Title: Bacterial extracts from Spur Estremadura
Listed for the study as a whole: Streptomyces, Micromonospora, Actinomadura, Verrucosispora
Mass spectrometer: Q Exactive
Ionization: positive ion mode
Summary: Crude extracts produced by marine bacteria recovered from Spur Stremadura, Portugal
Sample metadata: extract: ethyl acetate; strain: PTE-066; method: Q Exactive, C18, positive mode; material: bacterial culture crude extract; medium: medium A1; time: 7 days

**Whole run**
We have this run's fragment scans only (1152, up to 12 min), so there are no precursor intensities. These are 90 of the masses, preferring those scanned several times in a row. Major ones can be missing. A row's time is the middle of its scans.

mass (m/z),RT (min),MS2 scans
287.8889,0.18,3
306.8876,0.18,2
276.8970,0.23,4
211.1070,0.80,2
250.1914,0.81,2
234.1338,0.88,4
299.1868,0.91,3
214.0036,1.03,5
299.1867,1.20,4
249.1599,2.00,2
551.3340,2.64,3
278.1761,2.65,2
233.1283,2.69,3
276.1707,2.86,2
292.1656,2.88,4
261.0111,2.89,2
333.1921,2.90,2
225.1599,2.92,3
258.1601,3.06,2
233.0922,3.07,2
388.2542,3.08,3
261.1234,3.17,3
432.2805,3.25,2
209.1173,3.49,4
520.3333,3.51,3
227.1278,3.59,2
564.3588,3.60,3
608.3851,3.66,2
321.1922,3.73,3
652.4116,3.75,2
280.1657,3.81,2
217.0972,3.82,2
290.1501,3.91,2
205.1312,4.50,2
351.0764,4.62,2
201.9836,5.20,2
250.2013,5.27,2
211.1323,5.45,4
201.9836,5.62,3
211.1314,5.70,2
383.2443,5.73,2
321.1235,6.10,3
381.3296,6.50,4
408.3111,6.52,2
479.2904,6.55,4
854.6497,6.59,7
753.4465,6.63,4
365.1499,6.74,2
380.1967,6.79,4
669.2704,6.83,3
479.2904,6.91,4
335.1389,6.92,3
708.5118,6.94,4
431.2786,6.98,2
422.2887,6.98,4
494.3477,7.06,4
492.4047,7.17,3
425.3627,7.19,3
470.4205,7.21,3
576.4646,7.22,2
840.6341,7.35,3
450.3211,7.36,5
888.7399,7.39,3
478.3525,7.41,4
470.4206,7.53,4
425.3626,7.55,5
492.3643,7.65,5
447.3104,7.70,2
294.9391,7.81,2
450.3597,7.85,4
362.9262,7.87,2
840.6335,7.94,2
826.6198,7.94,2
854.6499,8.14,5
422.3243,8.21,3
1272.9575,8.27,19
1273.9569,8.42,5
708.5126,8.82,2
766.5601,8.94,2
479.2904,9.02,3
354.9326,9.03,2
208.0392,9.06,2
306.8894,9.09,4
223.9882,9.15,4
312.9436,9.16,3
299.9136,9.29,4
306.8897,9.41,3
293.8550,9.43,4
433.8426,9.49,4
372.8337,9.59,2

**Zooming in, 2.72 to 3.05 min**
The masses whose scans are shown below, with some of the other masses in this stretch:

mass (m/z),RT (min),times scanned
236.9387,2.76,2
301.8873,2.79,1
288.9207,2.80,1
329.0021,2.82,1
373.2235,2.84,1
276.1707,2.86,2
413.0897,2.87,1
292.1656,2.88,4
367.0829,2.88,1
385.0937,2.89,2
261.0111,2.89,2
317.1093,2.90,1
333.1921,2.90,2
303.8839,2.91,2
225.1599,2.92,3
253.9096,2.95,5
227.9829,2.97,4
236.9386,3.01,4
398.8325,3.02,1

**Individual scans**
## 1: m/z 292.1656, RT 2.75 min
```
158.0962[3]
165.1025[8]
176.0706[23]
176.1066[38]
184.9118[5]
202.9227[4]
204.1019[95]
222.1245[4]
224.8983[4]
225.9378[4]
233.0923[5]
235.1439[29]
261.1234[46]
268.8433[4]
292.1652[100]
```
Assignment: Ion formula C15H22N3O3+; adduct and structure open. Confidence 0.94. Likely class: Indoles and derivatives. This scan alone may not settle the call.
Peak assignments:
  292.1652: precursor
  261.1234: C14H17N2O3+
  235.1439: C13H19N2O2+
  233.0923: C12H13N2O3+
  204.1019: C12H14NO2+
  176.1066: C11H14NO+
  176.0706: C10H10NO2+
  165.1025: C9H13N2O+

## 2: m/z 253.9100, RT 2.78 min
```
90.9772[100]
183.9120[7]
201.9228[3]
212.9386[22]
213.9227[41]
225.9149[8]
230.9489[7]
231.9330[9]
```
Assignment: Likely inorganic or metal-containing ion. Confidence 0.80.

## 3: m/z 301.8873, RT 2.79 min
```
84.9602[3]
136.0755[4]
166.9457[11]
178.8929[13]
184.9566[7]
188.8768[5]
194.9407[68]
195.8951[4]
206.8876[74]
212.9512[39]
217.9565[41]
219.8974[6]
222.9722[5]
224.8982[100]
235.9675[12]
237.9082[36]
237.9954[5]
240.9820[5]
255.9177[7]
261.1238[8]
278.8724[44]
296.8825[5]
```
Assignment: Likely inorganic or metal-containing ion. Confidence 0.80.

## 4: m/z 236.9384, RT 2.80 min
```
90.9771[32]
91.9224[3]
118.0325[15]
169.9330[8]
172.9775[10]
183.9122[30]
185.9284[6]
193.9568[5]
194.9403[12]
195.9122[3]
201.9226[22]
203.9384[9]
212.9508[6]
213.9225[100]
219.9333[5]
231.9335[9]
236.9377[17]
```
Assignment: Likely inorganic or metal-containing ion. Confidence 0.80.

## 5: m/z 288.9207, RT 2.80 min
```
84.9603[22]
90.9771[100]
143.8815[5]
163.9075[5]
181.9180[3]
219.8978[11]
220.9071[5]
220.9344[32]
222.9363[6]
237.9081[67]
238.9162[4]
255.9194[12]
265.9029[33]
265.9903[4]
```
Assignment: Likely inorganic or metal-containing ion. Confidence 0.80.

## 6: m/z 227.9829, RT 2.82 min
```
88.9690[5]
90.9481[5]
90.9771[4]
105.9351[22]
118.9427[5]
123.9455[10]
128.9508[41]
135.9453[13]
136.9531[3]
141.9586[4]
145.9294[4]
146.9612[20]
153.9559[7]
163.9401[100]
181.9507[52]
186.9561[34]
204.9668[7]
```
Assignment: Likely inorganic or metal-containing ion. Confidence 0.80.

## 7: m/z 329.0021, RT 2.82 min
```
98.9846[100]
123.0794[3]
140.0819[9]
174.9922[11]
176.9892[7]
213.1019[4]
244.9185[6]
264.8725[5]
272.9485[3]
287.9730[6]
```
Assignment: Likely inorganic or metal-containing ion. Confidence 0.80.

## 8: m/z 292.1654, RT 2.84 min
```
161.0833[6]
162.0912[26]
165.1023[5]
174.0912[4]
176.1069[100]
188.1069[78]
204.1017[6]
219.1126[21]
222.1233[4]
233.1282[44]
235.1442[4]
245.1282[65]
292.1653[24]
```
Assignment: [M+H]+ of C15H21N3O3; best candidate, uncertain: Eseridine, CNC(=O)Oc1ccc2c(c1)C1(C)CCN(C)OC1N2C. Confidence 0.61. Likely class: Indoles and derivatives.
Structure candidates, most likely first:
  0.61 Eseridine, CNC(=O)Oc1ccc2c(c1)C1(C)CCN(C)OC1N2C as [M+H]+
  0.14 CNC(=O)Oc1ccc2c(c1)C1(C)CC[N+](C)(O)C1N2C as [M]+
  0.09 CNC(=O)Oc1ccc2c(c1)N(C)C1(C)ON(C)CCC21 as [M+H]+
  0.16 something else
Peak assignments:
  292.1653: precursor
  245.1282: C14H17N2O2+
  235.1442: C13H19N2O2+
  233.1282: C13H17N2O2+
  222.1233: C11H16N3O2+
  219.1126: C12H15N2O2+
  204.1017: C12H14NO2+
  188.1069: C12H14NO+
  176.1069: C11H14NO+
  165.1023: C9H13N2O+
  162.0912: C10H12NO+

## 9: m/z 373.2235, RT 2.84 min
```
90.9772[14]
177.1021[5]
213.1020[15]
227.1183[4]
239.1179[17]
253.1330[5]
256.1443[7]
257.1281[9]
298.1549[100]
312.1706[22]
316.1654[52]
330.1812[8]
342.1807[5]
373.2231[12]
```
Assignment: Tentative formulas, best first: C20H29N4O3+, score 0.81. Top candidate: [M+H]+ of C20H28N4O3. Assuming C20H29N4O3+: peaks explained: 342.1807 C19H24N3O3+, 330.1812 C18H24N3O3+, 316.1654 C17H22N3O3+, 312.1706 C18H22N3O2+, 298.1549 C17H20N3O2+, 257.1281 C15H17N2O2+, 256.1443 C15H18N3O+, 253.1330 C16H17N2O+, 239.1179 C15H15N2O+, 213.1020 C13H13N2O+, 177.1021 C10H13N2O+. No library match.

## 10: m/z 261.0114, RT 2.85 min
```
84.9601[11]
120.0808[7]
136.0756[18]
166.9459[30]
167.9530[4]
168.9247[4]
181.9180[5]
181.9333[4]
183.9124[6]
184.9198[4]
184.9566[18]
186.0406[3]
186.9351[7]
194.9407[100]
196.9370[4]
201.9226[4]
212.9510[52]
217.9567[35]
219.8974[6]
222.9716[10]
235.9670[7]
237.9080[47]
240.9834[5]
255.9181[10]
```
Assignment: Likely inorganic or metal-containing ion. Confidence 0.80.

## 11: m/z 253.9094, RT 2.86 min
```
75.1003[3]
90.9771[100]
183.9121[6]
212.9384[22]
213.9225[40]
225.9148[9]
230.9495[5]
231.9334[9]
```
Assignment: Likely inorganic or metal-containing ion. Confidence 0.80.

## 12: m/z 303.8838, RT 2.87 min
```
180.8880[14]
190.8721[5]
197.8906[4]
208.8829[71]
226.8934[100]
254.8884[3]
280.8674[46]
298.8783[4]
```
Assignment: Likely inorganic or metal-containing ion. Confidence 0.80.

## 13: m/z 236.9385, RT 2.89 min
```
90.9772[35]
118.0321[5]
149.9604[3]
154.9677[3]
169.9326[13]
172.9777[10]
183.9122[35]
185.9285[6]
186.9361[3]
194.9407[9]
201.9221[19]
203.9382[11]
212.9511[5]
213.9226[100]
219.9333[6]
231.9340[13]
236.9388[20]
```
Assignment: Likely inorganic or metal-containing ion. Confidence 0.80.

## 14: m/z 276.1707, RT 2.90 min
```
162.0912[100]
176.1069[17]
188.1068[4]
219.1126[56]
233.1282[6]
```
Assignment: C15H21N3O2, seen as [M+H]+. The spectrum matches Physostigmine, CN=C(O)Oc1ccc2c(c1)C1(C)CCN(C)C1N2C (MSI level 2). Belongs to Organoheterocyclic compounds > Indoles and derivatives.
Peak assignments:
  233.1282: C13H17N2O2+
  219.1126: C12H15N2O2+
  188.1068: C12H14NO+
  176.1069: C11H14NO+
  162.0912: C10H12NO+

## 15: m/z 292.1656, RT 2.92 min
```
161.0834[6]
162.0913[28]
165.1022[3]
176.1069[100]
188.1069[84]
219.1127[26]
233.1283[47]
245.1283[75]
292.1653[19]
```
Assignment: Ion formula C15H22N3O3+; adduct and structure open. Confidence 0.98. Likely class: Indoles and derivatives.
Peak assignments:
  292.1653: precursor
  245.1283: C14H17N2O2+
  233.1283: C13H17N2O2+
  219.1127: C12H15N2O2+
  188.1069: C12H14NO+
  176.1069: C11H14NO+
  162.0913: C10H12NO+

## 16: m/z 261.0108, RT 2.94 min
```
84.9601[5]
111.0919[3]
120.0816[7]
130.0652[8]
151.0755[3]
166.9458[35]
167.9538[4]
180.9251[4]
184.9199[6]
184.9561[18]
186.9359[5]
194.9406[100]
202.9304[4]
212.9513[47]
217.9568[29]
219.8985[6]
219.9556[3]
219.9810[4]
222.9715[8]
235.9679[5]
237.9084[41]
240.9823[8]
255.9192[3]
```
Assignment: Likely inorganic or metal-containing ion. Confidence 0.80.

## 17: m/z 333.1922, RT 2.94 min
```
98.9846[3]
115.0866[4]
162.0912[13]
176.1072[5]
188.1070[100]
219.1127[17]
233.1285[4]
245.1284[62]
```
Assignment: Ion formula C17H25N4O3+; adduct and structure open. Another ion of the same compound would help confirm this. Confidence 0.96.
Peak assignments:
  245.1284: C14H17N2O2+
  219.1127: C12H15N2O2+
  188.1070: C12H14NO+
  176.1072: C11H14NO+
  162.0912: C10H12NO+
  115.0866: C5H11N2O+

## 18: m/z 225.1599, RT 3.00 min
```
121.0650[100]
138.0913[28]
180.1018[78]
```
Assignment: Ion formula C12H21N2O2+; adduct and structure open. Confidence 1.00. Likely class: Phenols.
Structure candidates for C12H17NO2 [M+NH4]+, most likely first:
  0.20 C4 0 N-Acyl Tyramine, CCCC(=O)NCCc1ccc(O)cc1
  0.80 something else
Peak assignments:
  180.1018: C10H14NO2+
  138.0913: C8H12NO+
  121.0650: C8H9O+

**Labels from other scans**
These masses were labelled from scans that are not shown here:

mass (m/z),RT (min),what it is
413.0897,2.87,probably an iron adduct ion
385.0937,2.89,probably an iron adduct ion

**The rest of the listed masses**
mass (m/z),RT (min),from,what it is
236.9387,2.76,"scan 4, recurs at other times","probably an inorganic or metal-containing ion (perhaps background, or a peak's tail)"
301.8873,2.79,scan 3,probably an inorganic or metal-containing ion
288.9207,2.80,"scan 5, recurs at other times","probably an inorganic or metal-containing ion (perhaps background, or a peak's tail)"
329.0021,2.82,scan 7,probably an inorganic or metal-containing ion
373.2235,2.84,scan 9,not assigned
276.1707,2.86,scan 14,"putatively Physostigmine, C15H21N3O2 [M+H]+"
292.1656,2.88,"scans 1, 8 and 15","tentatively Eseridine, C15H21N3O3 [M+H]+"
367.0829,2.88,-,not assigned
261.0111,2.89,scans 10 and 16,probably an inorganic or metal-containing ion
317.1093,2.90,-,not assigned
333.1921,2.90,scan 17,probably C17H25N4O3+
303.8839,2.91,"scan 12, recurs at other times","probably an inorganic or metal-containing ion (perhaps background, or a peak's tail)"
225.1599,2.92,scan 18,C12H21N2O2+
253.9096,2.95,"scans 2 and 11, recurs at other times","probably an inorganic or metal-containing ion (perhaps background, or a peak's tail)"
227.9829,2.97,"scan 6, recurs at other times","probably an inorganic or metal-containing ion (perhaps background, or a peak's tail)"
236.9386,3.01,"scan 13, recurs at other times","probably an inorganic or metal-containing ion (perhaps background, or a peak's tail)"
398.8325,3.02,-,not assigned